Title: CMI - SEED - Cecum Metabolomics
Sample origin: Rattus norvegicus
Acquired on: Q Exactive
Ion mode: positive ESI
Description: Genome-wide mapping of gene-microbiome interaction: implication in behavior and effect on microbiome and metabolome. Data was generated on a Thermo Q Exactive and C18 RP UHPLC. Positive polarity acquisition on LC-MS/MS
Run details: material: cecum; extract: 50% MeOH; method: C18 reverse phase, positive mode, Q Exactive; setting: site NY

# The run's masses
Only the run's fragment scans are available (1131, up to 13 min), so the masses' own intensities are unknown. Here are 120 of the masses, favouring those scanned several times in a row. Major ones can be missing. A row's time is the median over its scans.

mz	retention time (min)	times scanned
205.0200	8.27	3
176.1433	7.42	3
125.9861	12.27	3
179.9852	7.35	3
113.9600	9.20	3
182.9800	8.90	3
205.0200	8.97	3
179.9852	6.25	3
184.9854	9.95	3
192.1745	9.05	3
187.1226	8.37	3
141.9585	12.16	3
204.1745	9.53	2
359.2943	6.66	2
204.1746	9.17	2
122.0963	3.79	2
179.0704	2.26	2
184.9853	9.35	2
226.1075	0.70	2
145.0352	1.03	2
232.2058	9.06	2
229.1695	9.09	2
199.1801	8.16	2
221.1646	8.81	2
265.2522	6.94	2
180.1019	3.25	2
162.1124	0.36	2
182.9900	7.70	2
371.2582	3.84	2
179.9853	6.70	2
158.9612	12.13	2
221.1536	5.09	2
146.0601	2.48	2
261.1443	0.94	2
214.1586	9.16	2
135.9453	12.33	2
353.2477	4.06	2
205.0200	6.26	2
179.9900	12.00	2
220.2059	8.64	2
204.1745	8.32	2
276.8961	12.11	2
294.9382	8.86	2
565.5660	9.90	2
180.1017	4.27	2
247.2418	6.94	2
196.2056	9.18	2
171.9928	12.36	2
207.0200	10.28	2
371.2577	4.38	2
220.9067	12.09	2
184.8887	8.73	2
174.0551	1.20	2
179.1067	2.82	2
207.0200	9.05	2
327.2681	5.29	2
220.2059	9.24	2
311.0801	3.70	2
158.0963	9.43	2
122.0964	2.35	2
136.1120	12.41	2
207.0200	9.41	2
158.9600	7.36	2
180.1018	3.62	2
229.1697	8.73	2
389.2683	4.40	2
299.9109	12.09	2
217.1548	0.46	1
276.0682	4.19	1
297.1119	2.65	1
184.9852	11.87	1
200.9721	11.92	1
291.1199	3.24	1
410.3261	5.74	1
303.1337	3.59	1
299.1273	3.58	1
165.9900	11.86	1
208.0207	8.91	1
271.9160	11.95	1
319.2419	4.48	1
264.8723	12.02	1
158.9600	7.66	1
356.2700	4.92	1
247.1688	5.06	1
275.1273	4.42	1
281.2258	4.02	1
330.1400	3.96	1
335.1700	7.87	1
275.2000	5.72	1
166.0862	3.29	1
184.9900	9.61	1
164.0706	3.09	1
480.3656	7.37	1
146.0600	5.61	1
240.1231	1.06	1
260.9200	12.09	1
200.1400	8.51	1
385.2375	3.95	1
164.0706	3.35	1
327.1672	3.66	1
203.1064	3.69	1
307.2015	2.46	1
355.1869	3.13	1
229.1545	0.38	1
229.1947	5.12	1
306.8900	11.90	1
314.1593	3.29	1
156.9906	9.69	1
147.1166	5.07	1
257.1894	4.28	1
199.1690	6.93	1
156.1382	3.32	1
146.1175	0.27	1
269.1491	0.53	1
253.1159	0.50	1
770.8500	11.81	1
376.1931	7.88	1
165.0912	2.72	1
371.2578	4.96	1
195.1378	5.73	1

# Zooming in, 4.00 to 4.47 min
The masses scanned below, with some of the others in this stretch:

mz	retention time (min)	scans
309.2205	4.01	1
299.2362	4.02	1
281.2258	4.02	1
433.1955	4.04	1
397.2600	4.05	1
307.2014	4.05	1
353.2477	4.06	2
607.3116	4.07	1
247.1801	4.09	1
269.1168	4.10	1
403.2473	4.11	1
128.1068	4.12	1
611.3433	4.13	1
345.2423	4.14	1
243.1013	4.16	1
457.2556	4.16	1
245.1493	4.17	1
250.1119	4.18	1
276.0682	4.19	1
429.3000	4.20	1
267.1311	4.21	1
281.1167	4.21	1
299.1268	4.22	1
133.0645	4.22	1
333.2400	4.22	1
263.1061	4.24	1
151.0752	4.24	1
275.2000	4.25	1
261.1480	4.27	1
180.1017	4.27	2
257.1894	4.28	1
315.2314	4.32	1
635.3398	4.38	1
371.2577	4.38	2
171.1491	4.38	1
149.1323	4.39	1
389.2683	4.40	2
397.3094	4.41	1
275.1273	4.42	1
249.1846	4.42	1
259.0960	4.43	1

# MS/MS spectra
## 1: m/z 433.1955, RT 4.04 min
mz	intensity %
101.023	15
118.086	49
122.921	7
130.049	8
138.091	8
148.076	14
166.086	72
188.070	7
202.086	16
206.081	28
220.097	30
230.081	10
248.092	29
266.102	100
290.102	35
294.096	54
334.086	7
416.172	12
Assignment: Composition C22H29N2O7+; not identified further. Confidence 0.98.
Peak formulas, by exact mass: m/z 101.023 C4H5O3+; m/z 118.086 C5H12NO2+; m/z 130.049 C5H8NO3+; m/z 138.091 C8H12NO+; m/z 148.076 C9H10NO+; m/z 166.086 C9H12NO2+; m/z 188.070 C11H10NO2+; m/z 202.086 C12H12NO2+; m/z 206.081 C11H12NO3+; m/z 220.097 C12H14NO3+; m/z 230.081 C13H12NO3+; m/z 248.092 C13H14NO4+ (C9H15NO3 lost); m/z 266.102 C13H16NO5+ (C9H13NO2 lost); m/z 290.102 C15H16NO5+ (C7H13NO2 lost)

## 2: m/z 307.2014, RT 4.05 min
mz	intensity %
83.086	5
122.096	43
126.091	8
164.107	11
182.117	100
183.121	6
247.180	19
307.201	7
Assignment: Ion formula probably C17H27N2O3+. Confidence 0.51.
Peak formulas, by exact mass: m/z 83.086 C6H11+; m/z 122.096 C8H12N+ (C9H15NO3 lost); m/z 126.091 C7H12NO+ (C10H15NO2 lost); m/z 164.107 C10H14NO+ (C7H13NO2 lost); m/z 182.117 C10H16NO2+ (C7H11NO lost); m/z 247.180 C15H23N2O+ (C2H4O2 lost); m/z 307.201 precursor

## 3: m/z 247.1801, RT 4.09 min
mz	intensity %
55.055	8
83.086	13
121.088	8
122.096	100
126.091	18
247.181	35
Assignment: Composition C15H23N2O+; not identified further. Confidence 0.98.
Peak formulas, by exact mass: m/z 55.055 C4H7+ (C11H16N2O lost); m/z 83.086 C6H11+ (C9H12N2O lost); m/z 122.096 C8H12N+ (C7H11NO lost); m/z 126.091 C7H12NO+ (C8H11N lost); m/z 247.181 precursor

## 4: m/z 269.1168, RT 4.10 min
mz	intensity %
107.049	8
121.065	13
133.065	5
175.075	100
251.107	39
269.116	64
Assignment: Composition C17H17O3+; not identified further. Confidence 1.00.
Peak formulas, by exact mass: m/z 107.049 C7H7O+ (C10H10O2 lost); m/z 121.065 C8H9O+ (C9H8O2 lost); m/z 133.065 C9H9O+ (C8H8O2 lost); m/z 175.075 C11H11O2+ (C6H6O lost); m/z 251.107 C17H15O2+ (H2O lost); m/z 269.116 precursor

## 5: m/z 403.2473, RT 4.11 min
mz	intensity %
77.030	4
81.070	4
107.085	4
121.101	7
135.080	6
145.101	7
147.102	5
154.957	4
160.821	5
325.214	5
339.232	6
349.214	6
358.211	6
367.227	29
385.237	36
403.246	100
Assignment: [M+H]+ of C24H34O5; probably Gamabufotalin, CC12CCC(O)CC1CCC1C2C(O)CC2(C)C(c3ccc(=O)oc3)CCC12O or a near isomer. Confidence 0.72. Class: Steroids and steroid derivatives.
Ranked candidates for C24H34O5 [M+H]+: Gamabufotalin, CC12CCC(O)CC1CCC1C2C(O)CC2(C)C(c3ccc(=O)oc3)CCC12O, p=0.25; Telocinobufagin, CC12CCC(O)CC1(O)CCC1C2CCC2(C)C(c3ccc(=O)oc3)CCC12O, p=0.21; Bufogenin B, CC12CCC(O)CC1CCC1C2CCC2(C)C(c3ccc(=O)oc3)C(O)CC12O, p=0.08; Dehydrocholic acid, CC(CCC(=O)O)C1CCC2C3C(=O)CC4CC(=O)CCC4(C)C3CC(=O)C12C, p=0.08; 12alpha-hydroxybufalin, CC12CCC(O)CC1CCC1C2CC(O)C2(C)C(c3ccc(=O)oc3)CCC12O, p=0.06; not listed, p=0.32
Peak formulas, by exact mass: m/z 81.070 C6H9+; m/z 107.085 C8H11+; m/z 121.101 C9H13+; m/z 135.080 C9H11O+; m/z 145.101 C11H13+; m/z 147.102 C7H15O3+; m/z 339.232 C23H31O2+ (CH2O2 + H2O lost); m/z 367.227 C24H31O3+ (2 H2O lost); m/z 385.237 C24H33O4+ (H2O lost); m/z 403.246 precursor

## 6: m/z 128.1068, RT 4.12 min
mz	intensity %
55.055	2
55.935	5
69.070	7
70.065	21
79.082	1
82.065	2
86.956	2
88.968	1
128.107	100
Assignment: Composition C7H14NO+; not identified further. Confidence 0.99.
Peak formulas, by exact mass: m/z 55.055 C4H7+ (C3H7NO lost); m/z 69.070 C5H9+ (C2H5NO lost); m/z 70.065 C4H8N+ (C3H6O lost); m/z 82.065 C5H8N+ (C2H6O lost); m/z 128.107 precursor

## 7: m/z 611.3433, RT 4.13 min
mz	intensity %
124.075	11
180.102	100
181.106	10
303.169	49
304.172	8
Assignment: Ion formula probably C33H47N4O7+. Confidence 0.88.
Peak formulas, by exact mass: m/z 124.075 C7H10NO+; m/z 180.102 C10H14NO2+; m/z 303.169 C17H23N2O3+

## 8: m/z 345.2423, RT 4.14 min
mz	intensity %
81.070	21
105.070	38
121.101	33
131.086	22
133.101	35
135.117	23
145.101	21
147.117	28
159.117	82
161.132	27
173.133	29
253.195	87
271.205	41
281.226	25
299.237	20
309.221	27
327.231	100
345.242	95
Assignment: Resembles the [M+H-H2O]+ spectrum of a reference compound (CC1(C(=O)O)CCCC2(C)C1CCC13CC(CCC21)C1(CO)OC31, m/z 317.2111); the precursor differs by +C2H4. That gives C22H33O3+. The scaffold is a hypothesis.
Peak formulas, by exact mass: m/z 81.070 C6H9+; m/z 105.070 C8H9+; m/z 121.101 C9H13+; m/z 131.086 C10H11+; m/z 133.101 C10H13+; m/z 135.117 C10H15+; m/z 145.101 C11H13+; m/z 147.117 C11H15+ (C11H18O3 lost); m/z 159.117 C12H15+ (C10H18O3 lost); m/z 161.132 C12H17+ (C10H16O3 lost); m/z 173.133 C13H17+ (C9H16O3 lost); m/z 253.195 C19H25+ (C3H8O3 lost); m/z 271.205 C19H27O+ (C3H6O2 lost); m/z 281.226 C21H29+ (CH2O2 + H2O lost); m/z 299.237 C21H31O+ (CH2O2 lost); m/z 309.221 C22H29O+ (2 H2O lost); m/z 327.231 C22H31O2+ (H2O lost); m/z 345.242 precursor

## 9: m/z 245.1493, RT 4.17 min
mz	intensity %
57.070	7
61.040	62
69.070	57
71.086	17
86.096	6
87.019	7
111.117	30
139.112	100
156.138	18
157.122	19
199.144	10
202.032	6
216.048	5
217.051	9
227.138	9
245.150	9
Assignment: Tentatively 2-(carbamoylcarbamoyl)-2-ethyl-3-methylhexanoic acid, CCCC(C)C(CC)(C(=O)O)C(=O)NC(N)=O (C11H20N2O4, [M+H]+). Confidence 0.67. Class: Carboxylic acids and derivatives.
Ranked candidates for C11H20N2O4 [M+H]+: 2-(carbamoylcarbamoyl)-2-ethyl-3-methylhexanoic acid, CCCC(C)C(CC)(C(=O)O)C(=O)NC(N)=O, p=0.67; not listed, p=0.33
Peak formulas, by exact mass: m/z 57.070 C4H9+ (C7H12N2O4 lost); m/z 69.070 C5H9+ (C6H12N2O4 lost); m/z 71.086 C5H11+ (C6H10N2O4 lost); m/z 86.096 C5H12N+ (C6H9NO4 lost); m/z 87.019 C2H3N2O2+ (C9H18O2 lost); m/z 111.117 C8H15+ (C3H6N2O4 lost); m/z 139.112 C9H15O+ (C2H6N2O3 lost); m/z 156.138 C9H18NO+ (C2H3NO3 lost); m/z 157.122 C9H17O2+ (C2H4N2O2 lost); m/z 199.144 C10H19N2O2+ (CH2O2 lost); m/z 227.138 C11H19N2O3+ (H2O lost); m/z 245.150 precursor

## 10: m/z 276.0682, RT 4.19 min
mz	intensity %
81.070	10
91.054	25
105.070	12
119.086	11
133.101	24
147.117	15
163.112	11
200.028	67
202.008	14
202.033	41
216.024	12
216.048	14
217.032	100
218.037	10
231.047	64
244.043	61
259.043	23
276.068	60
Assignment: Composition C14H14NO3S+; not identified further. Confidence 0.90.
Peak formulas, by exact mass: m/z 81.070 C6H9+ (C8H5NO3S lost); m/z 91.054 C7H7+ (C7H7NO3S lost); m/z 105.070 C8H9+ (C6H5NO3S lost); m/z 119.086 C9H11+ (C5H3NO3S lost); m/z 200.028 C12H8OS+•; m/z 202.008 C11H6O2S+•; m/z 202.033 C11H8NOS+ (C3H6O2 lost); m/z 216.024 C12H8O2S+•; m/z 216.048 C12H10NOS+ (C2H4O2 lost); m/z 217.032 C12H9O2S+ (C2H5NO lost); m/z 231.047 C13H11O2S+ (CH3NO lost); m/z 244.043 C13H10NO2S+ (CH4O lost); m/z 259.043 C14H11O3S+ (NH3 lost); m/z 276.068 precursor

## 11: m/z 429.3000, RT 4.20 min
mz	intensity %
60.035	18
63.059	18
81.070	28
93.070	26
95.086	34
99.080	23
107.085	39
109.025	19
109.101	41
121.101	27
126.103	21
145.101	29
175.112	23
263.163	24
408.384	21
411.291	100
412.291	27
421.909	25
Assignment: Composition C27H41O4+; not identified further. Confidence 0.97.
Peak formulas, by exact mass: m/z 81.070 C6H9+; m/z 93.070 C7H9+; m/z 95.086 C7H11+; m/z 99.080 C6H11O+; m/z 107.085 C8H11+; m/z 109.101 C8H13+; m/z 121.101 C9H13+; m/z 145.101 C11H13+; m/z 175.112 C12H15O+

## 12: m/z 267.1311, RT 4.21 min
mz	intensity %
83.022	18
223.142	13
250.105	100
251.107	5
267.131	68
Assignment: Appears at about the same time as scan 9, and together they fit one molecule, C11H20N2O4, as [M+H]+ there and [M+Na]+ here. So this ion is probably C11H20N2NaO4+.
Ranked candidates for C11H20N2O4 [M+Na]+: 2-(carbamoylcarbamoyl)-2-ethyl-3-methylhexanoic acid, CCCC(C)C(CC)(C(=O)O)C(=O)NC(N)=O, p=0.25; not listed, p=0.75
Peak formulas, by exact mass: m/z 223.142 C10H20N2NaO2+ (CO2 lost); m/z 250.105 C11H17NNaO4+ (NH3 lost); m/z 267.131 precursor

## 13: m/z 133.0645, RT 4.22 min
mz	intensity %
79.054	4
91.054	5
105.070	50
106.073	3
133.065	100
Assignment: Composition C9H9O+; not identified further. Confidence 1.00.
Peak formulas, by exact mass: m/z 79.054 C6H7+ (C3H2O lost); m/z 91.054 C7H7+ (C2H2O lost); m/z 105.070 C8H9+ (CO lost); m/z 133.065 precursor

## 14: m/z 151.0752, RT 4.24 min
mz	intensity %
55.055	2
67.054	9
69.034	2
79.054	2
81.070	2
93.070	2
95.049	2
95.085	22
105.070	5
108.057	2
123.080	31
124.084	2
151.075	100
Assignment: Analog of 4-Methylcatechol (Cc1ccc(O)c(O)c1); mass difference +26.0157, +C2H2. So [M+H]+ of C9H10O2. Probably C2H2 more (two carbons and a double bond); the site is not known. The formula is firmer than the structure.
Peak formulas, by exact mass: m/z 55.055 C4H7+ (C5H4O2 lost); m/z 67.054 C5H7+ (C4H4O2 lost); m/z 69.034 C4H5O+ (C5H6O lost); m/z 79.054 C6H7+ (C3H4O2 lost); m/z 81.070 C6H9+ (C3H2O2 lost); m/z 93.070 C7H9+ (C2H2O2 lost); m/z 95.049 C6H7O+ (C3H4O lost); m/z 95.085 C7H11+ (C2O2 lost); m/z 105.070 C8H9+ (CH2O2 lost); m/z 123.080 C8H11O+ (CO lost); m/z 151.075 precursor

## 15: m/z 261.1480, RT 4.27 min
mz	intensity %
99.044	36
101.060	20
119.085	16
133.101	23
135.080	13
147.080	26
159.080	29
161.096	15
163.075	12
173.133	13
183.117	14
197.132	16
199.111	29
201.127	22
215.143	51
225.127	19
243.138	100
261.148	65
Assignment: Ion C16H21O3+, likely [M+H]+ of C16H20O3; structure open. Confidence 0.81.
Ranked candidates: CC(O)C=CC1C=CC(=O)C1=CCCCCCC(=O)O as [M+H-H2O]+, p=0.07; CC=CCC1C=CC(=O)C1=CCC1CCCC(=O)O1 as [M+H]+, p=0.05; not listed, p=0.88
Peak formulas, by exact mass: m/z 99.044 C5H7O2+ (C11H14O lost); m/z 101.060 C5H9O2+ (C11H12O lost); m/z 119.085 C9H11+ (C7H10O3 lost); m/z 133.101 C10H13+ (C6H8O3 lost); m/z 135.080 C9H11O+ (C7H10O2 lost); m/z 147.080 C10H11O+ (C6H10O2 lost); m/z 159.080 C11H11O+ (C5H10O2 lost); m/z 161.096 C11H13O+ (C5H8O2 lost); m/z 163.075 C10H11O2+ (C6H10O lost); m/z 173.133 C13H17+ (C3H4O3 lost); m/z 183.117 C14H15+ (C2H6O3 lost); m/z 197.132 C15H17+ (CH2O2 + H2O lost); m/z 199.111 C14H15O+ (C2H6O2 lost); m/z 201.127 C14H17O+ (C2H4O2 lost); m/z 215.143 C15H19O+ (CH2O2 lost); m/z 225.127 C16H17O+ (2 H2O lost); m/z 243.138 C16H19O2+ (H2O lost); m/z 261.148 precursor

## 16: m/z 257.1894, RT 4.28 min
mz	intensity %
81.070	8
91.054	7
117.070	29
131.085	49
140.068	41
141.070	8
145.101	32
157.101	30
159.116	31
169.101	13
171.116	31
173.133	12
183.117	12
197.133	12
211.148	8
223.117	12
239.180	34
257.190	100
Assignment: Composition C18H25O+; not identified further. Confidence 1.00.
Peak formulas, by exact mass: m/z 81.070 C6H9+ (C12H16O lost); m/z 91.054 C7H7+ (C11H18O lost); m/z 117.070 C9H9+ (C9H16O lost); m/z 131.085 C10H11+ (C8H14O lost); m/z 145.101 C11H13+ (C7H12O lost); m/z 157.101 C12H13+ (C6H12O lost); m/z 159.116 C12H15+ (C6H10O lost); m/z 169.101 C13H13+ (C5H12O lost); m/z 171.116 C13H15+ (C5H10O lost); m/z 173.133 C13H17+ (C5H8O lost); m/z 183.117 C14H15+ (C4H10O lost); m/z 197.133 C15H17+ (C3H8O lost); m/z 211.148 C16H19+ (C2H6O lost); m/z 239.180 C18H23+ (H2O lost); m/z 257.190 precursor

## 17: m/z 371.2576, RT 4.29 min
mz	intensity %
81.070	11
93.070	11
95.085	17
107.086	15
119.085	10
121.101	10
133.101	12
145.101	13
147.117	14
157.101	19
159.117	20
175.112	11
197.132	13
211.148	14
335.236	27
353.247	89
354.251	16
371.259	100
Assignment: Composition C24H35O3+; not identified further. Confidence 1.00. Class: Steroids and steroid derivatives.
Peak formulas, by exact mass: m/z 81.070 C6H9+; m/z 93.070 C7H9+; m/z 95.085 C7H11+; m/z 107.086 C8H11+; m/z 119.085 C9H11+; m/z 121.101 C9H13+; m/z 133.101 C10H13+; m/z 145.101 C11H13+; m/z 147.117 C11H15+; m/z 157.101 C12H13+; m/z 159.117 C12H15+; m/z 175.112 C12H15O+ (C12H20O2 lost); m/z 197.132 C15H17+ (C9H18O3 lost); m/z 211.148 C16H19+ (C8H16O3 lost); m/z 335.236 C24H31O+ (2 H2O lost); m/z 353.247 C24H33O2+ (H2O lost); m/z 371.259 precursor

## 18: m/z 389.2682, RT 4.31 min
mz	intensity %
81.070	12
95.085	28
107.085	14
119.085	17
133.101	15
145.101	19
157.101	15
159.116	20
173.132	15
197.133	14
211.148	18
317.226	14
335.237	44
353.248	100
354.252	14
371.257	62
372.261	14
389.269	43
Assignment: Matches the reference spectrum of 3alpha,6beta,7beta,12alpha-Tetrahydroxy-5beta-cholan-24-oic Acid. Formula C24H40O6, ion [M+H-2H2O]+, structure CC(CCC(=O)O)C1CCC2C3C(O)C(O)C4CC(O)CCC4(C)C3CC(O)C12C.
Peak formulas, by exact mass: m/z 95.085 C7H11+; m/z 107.085 C8H11+; m/z 119.085 C9H11+; m/z 133.101 C10H13+; m/z 145.101 C11H13+; m/z 157.101 C12H13+; m/z 159.116 C12H15+; m/z 173.132 C13H17+; m/z 197.133 C15H17+ (C9H20O4 lost); m/z 211.148 C16H19+ (C8H18O4 lost); m/z 317.226 C24H29+; m/z 335.237 C24H31O+ (3 H2O lost); m/z 353.248 C24H33O2+ (2 H2O lost); m/z 371.257 C24H35O3+ (H2O lost); m/z 389.269 precursor

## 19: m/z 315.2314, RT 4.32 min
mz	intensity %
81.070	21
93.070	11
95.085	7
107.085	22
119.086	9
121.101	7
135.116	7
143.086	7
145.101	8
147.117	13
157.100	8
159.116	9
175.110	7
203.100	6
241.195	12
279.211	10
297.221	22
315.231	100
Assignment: Composition C21H31O2+; not identified further. Confidence 1.00. Class: Steroids and steroid derivatives.
Peak formulas, by exact mass: m/z 81.070 C6H9+; m/z 93.070 C7H9+; m/z 95.085 C7H11+; m/z 107.085 C8H11+; m/z 119.086 C9H11+ (C12H20O2 lost); m/z 121.101 C9H13+ (C12H18O2 lost); m/z 135.116 C10H15+ (C11H16O2 lost); m/z 143.086 C11H11+ (C10H20O2 lost); m/z 145.101 C11H13+ (C10H18O2 lost); m/z 147.117 C11H15+ (C10H16O2 lost); m/z 157.100 C12H13+ (C9H18O2 lost); m/z 159.116 C12H15+ (C9H16O2 lost); m/z 241.195 C18H25+ (C3H6O2 lost); m/z 279.211 C21H27+ (2 H2O lost); m/z 297.221 C21H29O+ (H2O lost); m/z 315.231 precursor

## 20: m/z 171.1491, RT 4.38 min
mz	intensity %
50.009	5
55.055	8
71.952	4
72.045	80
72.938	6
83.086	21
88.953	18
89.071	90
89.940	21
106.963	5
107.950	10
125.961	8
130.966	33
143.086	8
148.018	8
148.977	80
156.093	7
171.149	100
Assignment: Tentatively 3-Cyclohexyl-1,1-dimethylurea, CN(C)C(=O)NC1CCCCC1 (C9H18N2O, [M+H]+). Confidence 0.59.
Ranked candidates for C9H18N2O [M+H]+: 3-Cyclohexyl-1,1-dimethylurea, CN(C)C(=O)NC1CCCCC1, p=0.59; not listed, p=0.41
Peak formulas, by exact mass: m/z 55.055 C4H7+ (C5H12N2O lost); m/z 72.045 C3H6NO+ (C6H13N lost); m/z 83.086 C6H11+ (C3H8N2O lost); m/z 89.071 C3H9N2O+ (C6H10 lost); m/z 171.149 precursor

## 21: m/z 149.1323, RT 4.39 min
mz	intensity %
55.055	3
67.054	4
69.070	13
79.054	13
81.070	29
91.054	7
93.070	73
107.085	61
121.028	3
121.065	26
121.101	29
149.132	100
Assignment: Composition C11H17+; not identified further. Confidence 1.00.
Peak formulas, by exact mass: m/z 55.055 C4H7+ (C7H10 lost); m/z 67.054 C5H7+ (C6H10 lost); m/z 69.070 C5H9+ (C6H8 lost); m/z 79.054 C6H7+ (C5H10 lost); m/z 81.070 C6H9+ (C5H8 lost); m/z 91.054 C7H7+ (C4H10 lost); m/z 93.070 C7H9+ (C4H8 lost); m/z 107.085 C8H11+ (C3H6 lost); m/z 121.101 C9H13+ (C2H4 lost); m/z 149.132 precursor

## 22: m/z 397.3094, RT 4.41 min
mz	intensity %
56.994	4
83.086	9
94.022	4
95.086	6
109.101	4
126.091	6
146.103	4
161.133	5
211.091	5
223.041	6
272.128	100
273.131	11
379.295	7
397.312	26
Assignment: Ion formula probably C27H41O2+. A better scan would help confirm this. Much of the strong signal is not assigned to this ion.

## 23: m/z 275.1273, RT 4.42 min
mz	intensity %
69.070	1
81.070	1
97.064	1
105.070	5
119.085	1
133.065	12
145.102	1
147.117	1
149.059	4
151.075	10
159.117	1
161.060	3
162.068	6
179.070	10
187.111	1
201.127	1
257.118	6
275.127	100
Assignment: Composition C16H19O4+; not identified further. Confidence 0.99.
Peak formulas, by exact mass: m/z 69.070 C5H9+; m/z 81.070 C6H9+ (C10H10O4 lost); m/z 97.064 C6H9O+ (C10H10O3 lost); m/z 105.070 C8H9+ (C8H10O4 lost); m/z 119.085 C9H11+ (C7H8O4 lost); m/z 133.065 C9H9O+ (C7H10O3 lost); m/z 145.102 C11H13+ (C5H6O4 lost); m/z 147.117 C11H15+ (C5H4O4 lost); m/z 149.059 C9H9O2+ (C7H10O2 lost); m/z 151.075 C9H11O2+ (C7H8O2 lost); m/z 159.117 C12H15+ (C4H4O4 lost); m/z 161.060 C10H9O2+ (C6H10O2 lost); m/z 162.068 C10H10O2+•; m/z 179.070 C10H11O3+ (C6H8O lost); m/z 187.111 C13H15O+ (C3H4O3 lost); m/z 201.127 C14H17O+ (C2H2O3 lost); m/z 257.118 C16H17O3+ (H2O lost); m/z 275.127 precursor

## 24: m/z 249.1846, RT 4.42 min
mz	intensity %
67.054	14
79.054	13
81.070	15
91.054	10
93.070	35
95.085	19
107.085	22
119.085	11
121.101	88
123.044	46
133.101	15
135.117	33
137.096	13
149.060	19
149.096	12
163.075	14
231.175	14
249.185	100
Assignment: Composition C16H25O2+; not identified further. Confidence 1.00.
Peak formulas, by exact mass: m/z 67.054 C5H7+ (C11H18O2 lost); m/z 79.054 C6H7+ (C10H18O2 lost); m/z 81.070 C6H9+ (C10H16O2 lost); m/z 91.054 C7H7+ (C9H18O2 lost); m/z 93.070 C7H9+ (C9H16O2 lost); m/z 95.085 C7H11+ (C9H14O2 lost); m/z 107.085 C8H11+ (C8H14O2 lost); m/z 119.085 C9H11+ (C7H14O2 lost); m/z 121.101 C9H13+ (C7H12O2 lost); m/z 123.044 C7H7O2+ (C9H18 lost); m/z 133.101 C10H13+ (C6H12O2 lost); m/z 135.117 C10H15+ (C6H10O2 lost); m/z 137.096 C9H13O+ (C7H12O lost); m/z 149.060 C9H9O2+ (C7H16 lost); m/z 149.096 C10H13O+ (C6H12O lost); m/z 163.075 C10H11O2+ (C6H14 lost); m/z 231.175 C16H23O+ (H2O lost); m/z 249.185 precursor

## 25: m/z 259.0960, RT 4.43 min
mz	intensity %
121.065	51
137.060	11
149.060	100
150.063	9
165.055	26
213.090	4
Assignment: Composition C15H15O4+; not identified further. Confidence 1.00. Class: Stilbenes.
Peak formulas, by exact mass: m/z 121.065 C8H9O+ (C7H6O3 lost); m/z 137.060 C8H9O2+ (C7H6O2 lost); m/z 149.060 C9H9O2+ (C6H6O2 lost); m/z 165.055 C9H9O3+ (C6H6O lost); m/z 213.090 C14H13O2+ (CH2O2 lost)

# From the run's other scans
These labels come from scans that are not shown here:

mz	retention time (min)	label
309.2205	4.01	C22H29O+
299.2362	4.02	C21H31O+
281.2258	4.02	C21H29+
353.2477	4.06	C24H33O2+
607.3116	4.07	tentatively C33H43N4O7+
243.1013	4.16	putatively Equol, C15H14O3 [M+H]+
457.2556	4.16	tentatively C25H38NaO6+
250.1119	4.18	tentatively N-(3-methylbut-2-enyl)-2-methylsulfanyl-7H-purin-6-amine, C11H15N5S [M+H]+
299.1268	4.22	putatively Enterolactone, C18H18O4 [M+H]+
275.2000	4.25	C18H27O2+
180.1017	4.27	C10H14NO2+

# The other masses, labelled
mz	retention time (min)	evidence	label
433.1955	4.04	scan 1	C22H29N2O7+
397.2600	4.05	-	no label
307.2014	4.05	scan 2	tentatively C17H27N2O3+
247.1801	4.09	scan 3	C15H23N2O+
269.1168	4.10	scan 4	C17H17O3+
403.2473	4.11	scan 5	likely Gamabufotalin or an isomer, C24H34O5 [M+H]+
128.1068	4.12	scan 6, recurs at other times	C7H14NO+ (perhaps background, or a peak's tail)
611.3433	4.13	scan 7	tentatively C33H47N4O7+
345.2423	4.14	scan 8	C22H33O3+
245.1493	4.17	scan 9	tentatively 2-(carbamoylcarbamoyl)-2-ethyl-3-methylhexanoic acid, C11H20N2O4 [M+H]+
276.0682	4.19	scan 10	C14H14NO3S+
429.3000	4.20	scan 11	C27H41O4+
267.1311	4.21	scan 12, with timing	probably [M+Na]+ of the molecule that gives 245.1493 (C11H20N2O4)
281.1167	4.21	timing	probably [M+H-H2O]+ of the molecule that gives 299.1268 (putatively Enterolactone)
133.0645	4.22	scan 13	C9H9O+
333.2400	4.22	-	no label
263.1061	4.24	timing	probably [M+H-2H2O]+ of the molecule that gives 299.1268 (putatively Enterolactone)
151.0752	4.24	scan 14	probably C9H10O2 [M+H]+
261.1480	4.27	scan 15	probably C16H20O3 [M+H]+
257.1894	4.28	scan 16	C18H25O+
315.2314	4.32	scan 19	C21H31O2+
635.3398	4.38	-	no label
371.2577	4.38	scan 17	C24H35O3+
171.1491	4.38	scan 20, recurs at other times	tentatively 3-Cyclohexyl-1,1-dimethylurea, C9H18N2O [M+H]+ (perhaps background, or a peak's tail)
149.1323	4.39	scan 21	C11H17+
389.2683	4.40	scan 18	putatively 3alpha,6beta,7beta,12alpha-Tetrahydroxy-5beta-cholan-24-oic Acid, C24H40O6 [M+H-2H2O]+
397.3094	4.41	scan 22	tentatively C27H41O2+ (the spectrum may be mixed)
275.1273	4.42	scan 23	C16H19O4+
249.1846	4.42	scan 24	C16H25O2+
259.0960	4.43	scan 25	C15H15O4+

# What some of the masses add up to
- At 4.17 min, 2 masses probably come from one molecule, tentatively 2-(carbamoylcarbamoyl)-2-ethyl-3-methylhexanoic acid (C11H20N2O4): 245.1493 [M+H]+ and 267.1311 [M+Na]+.
- At 4.22 min, 3 masses probably come from one molecule, putatively Enterolactone (C18H18O4): 299.1268 [M+H]+, 281.1167 [M+H-H2O]+ and 263.1061 [M+H-2H2O]+.